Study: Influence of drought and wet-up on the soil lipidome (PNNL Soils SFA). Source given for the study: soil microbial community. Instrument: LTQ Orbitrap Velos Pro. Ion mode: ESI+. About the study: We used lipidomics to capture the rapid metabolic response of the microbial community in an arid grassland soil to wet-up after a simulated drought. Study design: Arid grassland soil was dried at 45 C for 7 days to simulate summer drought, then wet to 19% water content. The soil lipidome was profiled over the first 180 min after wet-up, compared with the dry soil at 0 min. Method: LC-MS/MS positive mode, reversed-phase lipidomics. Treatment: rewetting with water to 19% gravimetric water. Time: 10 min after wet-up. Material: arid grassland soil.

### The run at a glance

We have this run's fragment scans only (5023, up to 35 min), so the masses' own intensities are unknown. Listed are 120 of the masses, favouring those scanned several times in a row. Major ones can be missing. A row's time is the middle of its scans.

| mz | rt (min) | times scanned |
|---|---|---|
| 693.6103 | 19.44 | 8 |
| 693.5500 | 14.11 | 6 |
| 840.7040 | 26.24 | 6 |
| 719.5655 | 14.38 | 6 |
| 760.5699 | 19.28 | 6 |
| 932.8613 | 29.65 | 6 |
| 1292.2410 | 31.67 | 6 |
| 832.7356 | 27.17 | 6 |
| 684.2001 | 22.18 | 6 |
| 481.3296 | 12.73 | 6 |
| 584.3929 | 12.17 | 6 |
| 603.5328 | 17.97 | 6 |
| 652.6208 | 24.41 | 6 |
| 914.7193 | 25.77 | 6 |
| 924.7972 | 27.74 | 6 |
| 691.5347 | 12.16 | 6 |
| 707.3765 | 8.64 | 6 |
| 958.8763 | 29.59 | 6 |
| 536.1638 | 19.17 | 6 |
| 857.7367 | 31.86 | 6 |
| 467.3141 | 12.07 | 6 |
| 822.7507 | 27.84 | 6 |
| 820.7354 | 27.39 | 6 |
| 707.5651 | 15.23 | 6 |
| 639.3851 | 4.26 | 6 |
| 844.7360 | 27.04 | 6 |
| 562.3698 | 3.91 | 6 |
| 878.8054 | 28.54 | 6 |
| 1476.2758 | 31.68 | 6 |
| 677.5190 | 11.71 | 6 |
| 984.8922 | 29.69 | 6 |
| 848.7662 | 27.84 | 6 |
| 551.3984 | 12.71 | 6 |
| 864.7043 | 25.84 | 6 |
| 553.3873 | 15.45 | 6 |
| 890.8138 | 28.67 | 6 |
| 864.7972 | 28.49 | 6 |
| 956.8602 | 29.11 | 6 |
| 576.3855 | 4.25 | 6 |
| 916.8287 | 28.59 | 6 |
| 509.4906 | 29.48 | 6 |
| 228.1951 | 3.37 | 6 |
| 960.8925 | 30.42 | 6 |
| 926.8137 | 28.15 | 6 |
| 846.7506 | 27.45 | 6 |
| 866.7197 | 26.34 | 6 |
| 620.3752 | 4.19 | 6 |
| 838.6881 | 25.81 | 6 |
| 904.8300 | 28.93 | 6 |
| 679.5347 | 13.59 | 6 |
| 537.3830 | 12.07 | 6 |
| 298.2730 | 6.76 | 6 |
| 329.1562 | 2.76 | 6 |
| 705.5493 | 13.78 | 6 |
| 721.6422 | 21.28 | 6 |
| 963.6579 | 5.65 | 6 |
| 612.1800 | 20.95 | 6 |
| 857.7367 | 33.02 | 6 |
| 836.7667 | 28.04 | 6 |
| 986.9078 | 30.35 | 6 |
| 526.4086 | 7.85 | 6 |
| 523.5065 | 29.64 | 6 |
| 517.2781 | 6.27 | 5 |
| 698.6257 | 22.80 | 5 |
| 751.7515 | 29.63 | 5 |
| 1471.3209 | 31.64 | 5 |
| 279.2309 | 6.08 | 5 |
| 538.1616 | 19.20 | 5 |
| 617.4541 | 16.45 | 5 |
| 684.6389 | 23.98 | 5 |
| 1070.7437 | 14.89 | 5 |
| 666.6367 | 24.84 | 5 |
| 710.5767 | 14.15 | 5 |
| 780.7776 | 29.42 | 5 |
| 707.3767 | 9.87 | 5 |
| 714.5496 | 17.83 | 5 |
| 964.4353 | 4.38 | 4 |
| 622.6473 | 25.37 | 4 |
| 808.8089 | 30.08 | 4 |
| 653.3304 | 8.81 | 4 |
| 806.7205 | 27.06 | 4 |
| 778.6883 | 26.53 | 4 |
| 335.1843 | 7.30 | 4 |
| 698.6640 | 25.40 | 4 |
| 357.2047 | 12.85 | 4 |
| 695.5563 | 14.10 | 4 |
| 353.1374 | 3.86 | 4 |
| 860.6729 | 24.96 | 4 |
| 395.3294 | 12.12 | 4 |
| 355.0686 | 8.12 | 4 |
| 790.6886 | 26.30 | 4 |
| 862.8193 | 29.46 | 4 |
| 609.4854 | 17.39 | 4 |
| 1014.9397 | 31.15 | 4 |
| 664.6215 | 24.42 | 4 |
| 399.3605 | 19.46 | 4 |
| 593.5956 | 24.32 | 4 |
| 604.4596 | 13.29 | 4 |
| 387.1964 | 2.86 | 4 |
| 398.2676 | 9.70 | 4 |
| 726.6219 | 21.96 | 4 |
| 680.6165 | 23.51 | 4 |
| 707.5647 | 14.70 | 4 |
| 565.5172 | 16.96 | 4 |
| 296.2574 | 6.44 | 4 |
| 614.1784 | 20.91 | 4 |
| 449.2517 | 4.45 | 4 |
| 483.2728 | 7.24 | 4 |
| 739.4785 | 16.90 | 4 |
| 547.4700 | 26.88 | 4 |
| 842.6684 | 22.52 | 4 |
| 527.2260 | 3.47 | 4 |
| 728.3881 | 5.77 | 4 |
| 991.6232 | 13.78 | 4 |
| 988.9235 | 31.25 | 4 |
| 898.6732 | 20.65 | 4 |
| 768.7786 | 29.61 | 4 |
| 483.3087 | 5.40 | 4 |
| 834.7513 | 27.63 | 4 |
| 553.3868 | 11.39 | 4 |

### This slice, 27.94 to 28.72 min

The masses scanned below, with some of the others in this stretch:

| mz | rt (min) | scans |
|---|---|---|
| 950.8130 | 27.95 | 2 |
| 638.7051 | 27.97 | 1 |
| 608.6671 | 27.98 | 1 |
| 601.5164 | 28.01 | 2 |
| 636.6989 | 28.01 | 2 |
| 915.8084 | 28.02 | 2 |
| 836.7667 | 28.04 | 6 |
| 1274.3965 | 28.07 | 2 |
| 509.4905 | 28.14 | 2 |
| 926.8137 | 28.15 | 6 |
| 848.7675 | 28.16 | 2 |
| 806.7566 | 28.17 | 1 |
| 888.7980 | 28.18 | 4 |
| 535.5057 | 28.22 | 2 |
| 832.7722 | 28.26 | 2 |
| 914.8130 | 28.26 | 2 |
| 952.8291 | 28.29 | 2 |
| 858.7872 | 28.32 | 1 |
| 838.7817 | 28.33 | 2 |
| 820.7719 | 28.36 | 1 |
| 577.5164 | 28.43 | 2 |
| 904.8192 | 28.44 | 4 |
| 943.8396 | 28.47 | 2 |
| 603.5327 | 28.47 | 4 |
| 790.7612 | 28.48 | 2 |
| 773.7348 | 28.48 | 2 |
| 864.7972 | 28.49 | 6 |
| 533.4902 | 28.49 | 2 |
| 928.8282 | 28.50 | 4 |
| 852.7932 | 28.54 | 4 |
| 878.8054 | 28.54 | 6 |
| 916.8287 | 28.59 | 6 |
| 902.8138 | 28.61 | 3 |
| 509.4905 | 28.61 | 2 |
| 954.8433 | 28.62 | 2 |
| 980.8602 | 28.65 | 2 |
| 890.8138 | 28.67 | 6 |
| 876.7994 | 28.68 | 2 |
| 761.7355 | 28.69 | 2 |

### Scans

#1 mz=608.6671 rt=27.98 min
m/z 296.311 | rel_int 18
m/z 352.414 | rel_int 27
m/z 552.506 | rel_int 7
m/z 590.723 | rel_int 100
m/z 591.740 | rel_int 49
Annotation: Ion formula probably C41H86NO+. This scan alone may not settle the call.

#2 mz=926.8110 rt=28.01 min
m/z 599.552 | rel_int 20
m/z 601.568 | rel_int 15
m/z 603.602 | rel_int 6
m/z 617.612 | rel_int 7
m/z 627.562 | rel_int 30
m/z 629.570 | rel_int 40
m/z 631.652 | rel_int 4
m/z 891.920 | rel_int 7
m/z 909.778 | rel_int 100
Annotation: Ion formula probably C59H108NO6+. This scan alone may not settle the call.

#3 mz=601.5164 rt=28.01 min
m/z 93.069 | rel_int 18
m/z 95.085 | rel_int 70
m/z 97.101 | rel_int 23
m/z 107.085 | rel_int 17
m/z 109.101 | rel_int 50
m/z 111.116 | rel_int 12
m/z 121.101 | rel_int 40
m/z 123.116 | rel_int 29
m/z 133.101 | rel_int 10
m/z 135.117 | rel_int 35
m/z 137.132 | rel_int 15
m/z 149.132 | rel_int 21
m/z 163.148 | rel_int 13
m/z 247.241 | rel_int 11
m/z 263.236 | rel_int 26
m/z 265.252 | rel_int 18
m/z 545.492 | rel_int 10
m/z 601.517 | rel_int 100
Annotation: Ion formula probably C39H69O4+. (p = 0.85).
Peaks: 601.517 C39H69O4+ (precursor); 545.492 C36H65O3+; 265.252 C18H33O+; 263.236 C18H31O+; 247.241 C18H31+; 163.148 C12H19+; 149.132 C11H17+; 137.132 C10H17+; 135.117 C10H15+; 133.101 C10H13+; 123.116 C9H15+; 121.101 C9H13+; 111.116 C8H15+; 109.101 C8H13+; 107.085 C8H11+; 97.101 C7H13+; 95.085 C7H11+; 93.069 C7H9+

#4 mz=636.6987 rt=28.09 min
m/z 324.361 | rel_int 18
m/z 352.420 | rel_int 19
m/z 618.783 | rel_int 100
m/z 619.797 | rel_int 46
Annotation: Likely inorganic or metal-containing ion. This scan alone may not settle the call. (p = 0.78)

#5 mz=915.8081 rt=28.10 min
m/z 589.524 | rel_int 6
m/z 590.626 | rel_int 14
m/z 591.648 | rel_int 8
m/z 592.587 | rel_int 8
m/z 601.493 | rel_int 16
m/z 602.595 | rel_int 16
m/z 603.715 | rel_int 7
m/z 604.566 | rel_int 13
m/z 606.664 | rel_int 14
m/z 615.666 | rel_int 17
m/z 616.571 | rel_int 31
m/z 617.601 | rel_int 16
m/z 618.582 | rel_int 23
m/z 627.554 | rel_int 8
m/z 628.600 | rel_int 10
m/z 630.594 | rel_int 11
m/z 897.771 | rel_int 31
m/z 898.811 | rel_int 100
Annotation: Ion formula probably C57H107N2O6+. Another ion of the same compound would help confirm this. (p = 0.60).
Peaks: 898.811 C57H106N2O5+•; 897.771 C57H103NO6+•; 630.594 C42H78O3+•; 628.600 C42H78NO2+; 627.554 C38H75O6+; 618.582 C40H76NO3+; 604.566 C39H74NO3+; 601.493 C37H65N2O4+

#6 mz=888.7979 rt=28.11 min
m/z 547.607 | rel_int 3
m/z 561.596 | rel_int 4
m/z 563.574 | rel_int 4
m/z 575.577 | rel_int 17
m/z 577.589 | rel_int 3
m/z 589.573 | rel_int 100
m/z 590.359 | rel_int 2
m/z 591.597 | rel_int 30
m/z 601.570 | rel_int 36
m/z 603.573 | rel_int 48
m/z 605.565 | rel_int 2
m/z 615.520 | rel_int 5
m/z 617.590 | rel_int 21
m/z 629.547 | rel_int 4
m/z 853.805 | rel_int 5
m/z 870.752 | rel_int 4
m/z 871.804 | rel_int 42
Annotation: Ion formula probably C56H106NO6+. This scan alone may not settle the call.

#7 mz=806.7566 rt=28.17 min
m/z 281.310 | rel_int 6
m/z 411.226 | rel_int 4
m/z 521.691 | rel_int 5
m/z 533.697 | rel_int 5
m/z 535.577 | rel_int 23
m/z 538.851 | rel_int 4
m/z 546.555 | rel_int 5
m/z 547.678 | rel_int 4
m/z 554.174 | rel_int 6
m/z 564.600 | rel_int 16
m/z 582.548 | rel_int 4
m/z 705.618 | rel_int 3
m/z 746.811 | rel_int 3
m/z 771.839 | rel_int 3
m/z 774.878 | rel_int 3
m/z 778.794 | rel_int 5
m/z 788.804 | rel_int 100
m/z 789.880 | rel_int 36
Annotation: Ion formula probably C51H100NO5+.

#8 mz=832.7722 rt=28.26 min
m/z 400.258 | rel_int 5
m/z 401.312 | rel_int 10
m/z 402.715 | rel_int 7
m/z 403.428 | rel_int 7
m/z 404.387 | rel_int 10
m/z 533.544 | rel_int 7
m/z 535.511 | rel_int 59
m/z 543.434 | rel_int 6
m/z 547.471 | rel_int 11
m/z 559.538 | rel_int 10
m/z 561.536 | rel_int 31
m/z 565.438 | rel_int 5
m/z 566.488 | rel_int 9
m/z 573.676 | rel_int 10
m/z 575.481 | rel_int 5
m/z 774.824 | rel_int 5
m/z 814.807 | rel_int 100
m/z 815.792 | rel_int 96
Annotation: Ion formula probably C53H102NO5+. This scan alone may not settle the call.

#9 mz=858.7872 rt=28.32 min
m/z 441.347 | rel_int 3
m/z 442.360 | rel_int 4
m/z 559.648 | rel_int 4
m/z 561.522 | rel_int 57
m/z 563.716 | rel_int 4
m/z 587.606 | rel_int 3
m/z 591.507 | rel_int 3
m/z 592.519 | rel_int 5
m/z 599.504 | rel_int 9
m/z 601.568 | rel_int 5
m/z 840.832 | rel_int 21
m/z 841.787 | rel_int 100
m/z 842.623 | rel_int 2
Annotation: Ion formula probably C55H104NO5+. (p = 0.80).
Peaks: 841.787 C55H103NO4+•; 561.522 C37H69O3+

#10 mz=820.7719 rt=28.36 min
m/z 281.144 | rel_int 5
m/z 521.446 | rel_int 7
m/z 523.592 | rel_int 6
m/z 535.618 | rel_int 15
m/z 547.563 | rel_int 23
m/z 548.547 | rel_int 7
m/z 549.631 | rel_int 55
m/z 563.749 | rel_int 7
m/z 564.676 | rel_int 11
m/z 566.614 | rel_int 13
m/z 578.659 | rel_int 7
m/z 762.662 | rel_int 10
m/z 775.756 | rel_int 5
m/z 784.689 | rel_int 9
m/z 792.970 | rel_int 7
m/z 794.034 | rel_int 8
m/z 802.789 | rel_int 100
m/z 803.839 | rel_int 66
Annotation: Ion formula probably C52H102NO5+.

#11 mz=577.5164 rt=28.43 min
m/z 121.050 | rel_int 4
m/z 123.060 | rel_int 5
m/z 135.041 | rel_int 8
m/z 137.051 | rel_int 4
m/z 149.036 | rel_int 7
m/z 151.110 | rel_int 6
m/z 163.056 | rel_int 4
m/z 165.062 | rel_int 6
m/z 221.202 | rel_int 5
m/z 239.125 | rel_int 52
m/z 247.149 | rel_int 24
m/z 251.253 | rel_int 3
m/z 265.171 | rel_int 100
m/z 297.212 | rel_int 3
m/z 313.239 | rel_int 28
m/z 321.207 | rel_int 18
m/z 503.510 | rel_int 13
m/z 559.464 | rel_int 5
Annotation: The ion is C37H69O4+. This scan alone may not settle the call.

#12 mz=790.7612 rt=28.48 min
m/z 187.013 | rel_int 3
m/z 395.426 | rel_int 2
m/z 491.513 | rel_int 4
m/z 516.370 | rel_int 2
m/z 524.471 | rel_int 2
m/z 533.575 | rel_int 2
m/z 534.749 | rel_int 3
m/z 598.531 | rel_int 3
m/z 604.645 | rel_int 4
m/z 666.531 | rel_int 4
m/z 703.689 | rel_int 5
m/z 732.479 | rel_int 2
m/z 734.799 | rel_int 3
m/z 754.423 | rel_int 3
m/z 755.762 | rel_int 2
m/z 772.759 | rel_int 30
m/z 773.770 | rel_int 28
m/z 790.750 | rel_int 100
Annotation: Ion formula probably C51H100NO4+.

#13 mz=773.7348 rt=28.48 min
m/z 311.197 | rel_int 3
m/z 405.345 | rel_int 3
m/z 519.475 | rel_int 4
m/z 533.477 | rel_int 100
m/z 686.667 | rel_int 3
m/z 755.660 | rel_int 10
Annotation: Ion formula probably C51H97O4+. Another ion of the same compound would help confirm this. Some main peaks are unassigned, so the spectrum may be mixed.

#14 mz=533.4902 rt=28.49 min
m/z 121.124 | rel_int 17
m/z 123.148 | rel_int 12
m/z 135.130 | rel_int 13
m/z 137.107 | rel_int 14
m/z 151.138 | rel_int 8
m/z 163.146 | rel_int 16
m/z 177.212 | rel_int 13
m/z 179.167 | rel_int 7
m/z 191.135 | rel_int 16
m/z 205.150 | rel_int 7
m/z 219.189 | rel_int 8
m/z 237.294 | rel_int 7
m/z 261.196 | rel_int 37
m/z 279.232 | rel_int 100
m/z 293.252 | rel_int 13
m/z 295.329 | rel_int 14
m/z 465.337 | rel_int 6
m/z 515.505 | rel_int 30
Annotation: Ion formula probably C35H65O3+. This scan alone may not settle the call. Some main peaks are unassigned, so the spectrum may be mixed.

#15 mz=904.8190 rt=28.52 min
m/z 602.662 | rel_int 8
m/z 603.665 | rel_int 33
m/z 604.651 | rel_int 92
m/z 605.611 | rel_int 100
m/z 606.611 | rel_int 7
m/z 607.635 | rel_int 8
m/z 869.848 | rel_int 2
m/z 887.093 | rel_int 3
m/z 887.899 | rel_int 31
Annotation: Ion formula probably C57H108NO6+. What was isolated is the M+2 isotope of that ion. (p = 0.80)

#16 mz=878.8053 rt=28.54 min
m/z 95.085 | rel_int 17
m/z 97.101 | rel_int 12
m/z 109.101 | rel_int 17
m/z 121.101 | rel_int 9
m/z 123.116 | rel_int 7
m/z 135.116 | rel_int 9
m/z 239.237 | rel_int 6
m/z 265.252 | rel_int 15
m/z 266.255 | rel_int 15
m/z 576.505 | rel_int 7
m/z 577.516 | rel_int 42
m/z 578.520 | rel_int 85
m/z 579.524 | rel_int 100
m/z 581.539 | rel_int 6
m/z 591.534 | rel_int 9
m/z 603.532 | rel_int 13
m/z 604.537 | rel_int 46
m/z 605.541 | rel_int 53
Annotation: Ion formula probably C55H106NO6+. What was isolated is the M+2 isotope of that ion.

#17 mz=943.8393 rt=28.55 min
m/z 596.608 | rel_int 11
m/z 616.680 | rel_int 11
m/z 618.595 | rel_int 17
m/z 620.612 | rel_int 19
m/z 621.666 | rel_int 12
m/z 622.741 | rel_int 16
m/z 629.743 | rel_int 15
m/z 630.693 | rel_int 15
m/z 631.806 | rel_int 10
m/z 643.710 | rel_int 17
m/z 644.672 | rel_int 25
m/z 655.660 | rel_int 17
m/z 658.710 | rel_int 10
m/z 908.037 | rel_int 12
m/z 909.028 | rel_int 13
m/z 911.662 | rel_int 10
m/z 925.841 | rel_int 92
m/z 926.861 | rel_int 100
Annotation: Ion formula probably C59H111N2O6+. Another ion of the same compound would help confirm this.

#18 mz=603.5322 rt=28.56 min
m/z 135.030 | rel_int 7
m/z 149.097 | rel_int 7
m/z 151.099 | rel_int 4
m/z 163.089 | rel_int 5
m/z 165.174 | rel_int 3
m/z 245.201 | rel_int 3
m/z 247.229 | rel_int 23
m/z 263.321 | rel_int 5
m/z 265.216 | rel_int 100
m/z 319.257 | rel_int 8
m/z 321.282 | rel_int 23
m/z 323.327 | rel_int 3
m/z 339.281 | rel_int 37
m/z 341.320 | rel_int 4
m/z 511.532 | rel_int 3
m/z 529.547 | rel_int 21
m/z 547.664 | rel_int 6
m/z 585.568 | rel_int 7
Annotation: Ion formula probably C39H71O4+.

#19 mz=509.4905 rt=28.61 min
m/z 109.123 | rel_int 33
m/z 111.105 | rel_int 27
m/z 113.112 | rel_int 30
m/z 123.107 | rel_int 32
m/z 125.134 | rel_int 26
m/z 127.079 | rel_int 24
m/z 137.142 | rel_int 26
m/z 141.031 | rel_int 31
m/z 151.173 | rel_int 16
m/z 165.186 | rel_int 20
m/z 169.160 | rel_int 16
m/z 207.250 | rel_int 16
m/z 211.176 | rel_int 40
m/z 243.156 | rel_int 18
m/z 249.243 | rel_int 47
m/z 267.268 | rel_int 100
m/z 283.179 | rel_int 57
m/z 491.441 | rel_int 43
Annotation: Ion formula probably C33H65O3+. Some main peaks are unassigned, so the spectrum may be mixed.

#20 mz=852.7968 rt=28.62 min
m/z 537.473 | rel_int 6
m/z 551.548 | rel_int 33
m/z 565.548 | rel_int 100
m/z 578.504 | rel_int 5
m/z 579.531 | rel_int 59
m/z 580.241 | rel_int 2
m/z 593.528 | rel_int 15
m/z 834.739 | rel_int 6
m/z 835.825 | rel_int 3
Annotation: Ion formula probably C53H106NO6+.

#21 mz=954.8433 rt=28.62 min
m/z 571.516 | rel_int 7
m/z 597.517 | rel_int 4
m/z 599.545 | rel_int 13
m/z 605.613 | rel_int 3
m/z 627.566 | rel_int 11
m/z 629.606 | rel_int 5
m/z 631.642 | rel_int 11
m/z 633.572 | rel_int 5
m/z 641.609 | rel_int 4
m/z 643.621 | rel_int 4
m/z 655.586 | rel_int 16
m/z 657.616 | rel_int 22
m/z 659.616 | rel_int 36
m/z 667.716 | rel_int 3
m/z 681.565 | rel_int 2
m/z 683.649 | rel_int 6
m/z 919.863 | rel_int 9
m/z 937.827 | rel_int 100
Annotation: Ion formula probably C61H112NO6+.

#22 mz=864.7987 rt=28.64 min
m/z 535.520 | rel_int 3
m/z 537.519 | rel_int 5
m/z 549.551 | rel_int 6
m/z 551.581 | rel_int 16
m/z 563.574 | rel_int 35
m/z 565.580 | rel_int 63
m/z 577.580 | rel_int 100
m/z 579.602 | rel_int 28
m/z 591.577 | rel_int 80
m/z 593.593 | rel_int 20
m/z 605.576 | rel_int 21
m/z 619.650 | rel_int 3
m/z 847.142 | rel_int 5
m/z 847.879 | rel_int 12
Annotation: Ion formula probably C54H106NO6+. This scan alone may not settle the call.

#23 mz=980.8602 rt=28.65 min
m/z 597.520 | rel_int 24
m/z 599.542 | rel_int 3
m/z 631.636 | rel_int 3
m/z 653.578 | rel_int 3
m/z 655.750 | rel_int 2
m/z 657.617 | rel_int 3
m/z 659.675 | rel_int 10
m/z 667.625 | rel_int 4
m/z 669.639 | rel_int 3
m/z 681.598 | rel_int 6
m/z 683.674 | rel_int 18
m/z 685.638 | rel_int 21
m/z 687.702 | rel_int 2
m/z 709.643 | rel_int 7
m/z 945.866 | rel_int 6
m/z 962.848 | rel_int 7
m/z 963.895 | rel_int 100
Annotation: Ion formula probably C63H114NO6+. Some main peaks are unassigned, so the spectrum may be mixed.

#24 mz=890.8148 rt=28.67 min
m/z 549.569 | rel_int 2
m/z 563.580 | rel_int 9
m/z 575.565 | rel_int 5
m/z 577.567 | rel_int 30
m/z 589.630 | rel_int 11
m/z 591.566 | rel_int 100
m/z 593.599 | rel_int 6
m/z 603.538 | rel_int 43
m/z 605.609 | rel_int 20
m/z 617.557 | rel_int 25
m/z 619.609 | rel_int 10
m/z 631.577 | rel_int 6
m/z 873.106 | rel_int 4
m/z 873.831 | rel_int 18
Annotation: Ion formula probably C56H108NO6+. This scan alone may not settle the call. (p = 0.90).
Peaks: 591.566 C39H75O3+

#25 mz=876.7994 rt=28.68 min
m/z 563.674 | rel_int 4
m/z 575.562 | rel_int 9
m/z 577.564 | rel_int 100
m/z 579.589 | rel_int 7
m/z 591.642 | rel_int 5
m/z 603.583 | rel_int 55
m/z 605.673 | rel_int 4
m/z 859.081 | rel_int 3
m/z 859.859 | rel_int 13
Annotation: Ion formula probably C55H106NO6+. This scan alone may not settle the call.

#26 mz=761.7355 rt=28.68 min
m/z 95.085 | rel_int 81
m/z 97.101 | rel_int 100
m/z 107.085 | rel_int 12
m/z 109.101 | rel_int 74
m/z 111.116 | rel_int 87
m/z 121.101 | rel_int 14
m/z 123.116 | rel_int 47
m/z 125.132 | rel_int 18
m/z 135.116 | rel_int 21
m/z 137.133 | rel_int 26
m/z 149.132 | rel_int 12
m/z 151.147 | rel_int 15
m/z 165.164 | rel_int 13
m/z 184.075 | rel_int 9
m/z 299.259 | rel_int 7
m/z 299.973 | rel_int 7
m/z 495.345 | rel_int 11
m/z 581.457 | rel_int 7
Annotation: Ion formula probably C50H97O4+.
Peaks: 165.164 C12H21+; 151.147 C11H19+; 149.132 C11H17+; 137.133 C10H17+; 135.116 C10H15+; 125.132 C9H17+; 123.116 C9H15+; 121.101 C9H13+; 111.116 C8H15+; 109.101 C8H13+; 107.085 C8H11+; 97.101 C7H13+; 95.085 C7H11+

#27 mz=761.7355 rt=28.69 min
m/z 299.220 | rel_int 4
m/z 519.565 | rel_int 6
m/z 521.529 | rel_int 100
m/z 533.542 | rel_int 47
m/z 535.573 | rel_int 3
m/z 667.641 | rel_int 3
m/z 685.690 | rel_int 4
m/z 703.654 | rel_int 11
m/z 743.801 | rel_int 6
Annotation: Ion formula probably C50H97O4+.
Peaks: 703.654 C46H87O4+; 521.529 C35H69O2+

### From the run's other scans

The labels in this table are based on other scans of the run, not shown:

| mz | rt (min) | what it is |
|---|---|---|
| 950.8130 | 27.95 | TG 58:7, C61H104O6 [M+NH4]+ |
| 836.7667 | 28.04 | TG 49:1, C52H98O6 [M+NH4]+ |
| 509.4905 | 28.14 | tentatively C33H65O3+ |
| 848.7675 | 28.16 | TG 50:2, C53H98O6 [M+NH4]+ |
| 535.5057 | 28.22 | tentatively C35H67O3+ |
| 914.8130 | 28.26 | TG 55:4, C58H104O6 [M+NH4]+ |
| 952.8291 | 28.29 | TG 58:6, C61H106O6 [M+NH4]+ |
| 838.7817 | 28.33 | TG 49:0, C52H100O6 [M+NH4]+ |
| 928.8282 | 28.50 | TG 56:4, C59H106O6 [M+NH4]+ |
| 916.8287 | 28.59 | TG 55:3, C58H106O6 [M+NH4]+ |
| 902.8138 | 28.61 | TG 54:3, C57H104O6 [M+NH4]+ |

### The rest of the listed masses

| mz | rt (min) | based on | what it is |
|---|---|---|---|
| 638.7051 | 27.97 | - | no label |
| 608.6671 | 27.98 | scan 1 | tentatively C41H86NO+ |
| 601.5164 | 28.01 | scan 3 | tentatively C39H69O4+ |
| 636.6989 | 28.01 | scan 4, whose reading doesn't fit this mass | no label |
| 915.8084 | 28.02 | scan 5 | tentatively C57H107N2O6+ |
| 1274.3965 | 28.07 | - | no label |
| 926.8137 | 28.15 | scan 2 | tentatively C59H108NO6+ |
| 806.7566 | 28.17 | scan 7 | tentatively C51H100NO5+ |
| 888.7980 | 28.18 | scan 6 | tentatively C56H106NO6+ |
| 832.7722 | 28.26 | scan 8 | tentatively C53H102NO5+ |
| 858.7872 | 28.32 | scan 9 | tentatively C55H104NO5+ |
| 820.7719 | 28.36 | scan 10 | tentatively C52H102NO5+ |
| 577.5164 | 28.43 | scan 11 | probably C37H69O4+ |
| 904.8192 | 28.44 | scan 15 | perhaps an isotope peak of C57H108NO6+ |
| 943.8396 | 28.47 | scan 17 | tentatively C59H111N2O6+ |
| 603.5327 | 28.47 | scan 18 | tentatively C39H71O4+ |
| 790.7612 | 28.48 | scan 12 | tentatively C51H100NO4+ |
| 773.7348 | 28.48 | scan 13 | tentatively C51H97O4+ (the spectrum may be mixed) |
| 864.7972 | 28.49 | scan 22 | tentatively C54H106NO6+ |
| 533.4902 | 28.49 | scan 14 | tentatively C35H65O3+ (the spectrum may be mixed) |
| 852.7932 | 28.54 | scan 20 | tentatively C53H106NO6+ |
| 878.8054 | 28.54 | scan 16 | perhaps an isotope peak of C55H106NO6+ |
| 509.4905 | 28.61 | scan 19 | tentatively C33H65O3+ (the spectrum may be mixed) |
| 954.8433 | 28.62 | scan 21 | tentatively C61H112NO6+ |
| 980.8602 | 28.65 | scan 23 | tentatively C63H114NO6+ (the spectrum may be mixed) |
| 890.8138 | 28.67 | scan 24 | tentatively C56H108NO6+ |
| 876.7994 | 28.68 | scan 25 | tentatively C55H106NO6+ |
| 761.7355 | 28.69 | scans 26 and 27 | tentatively C50H97O4+ |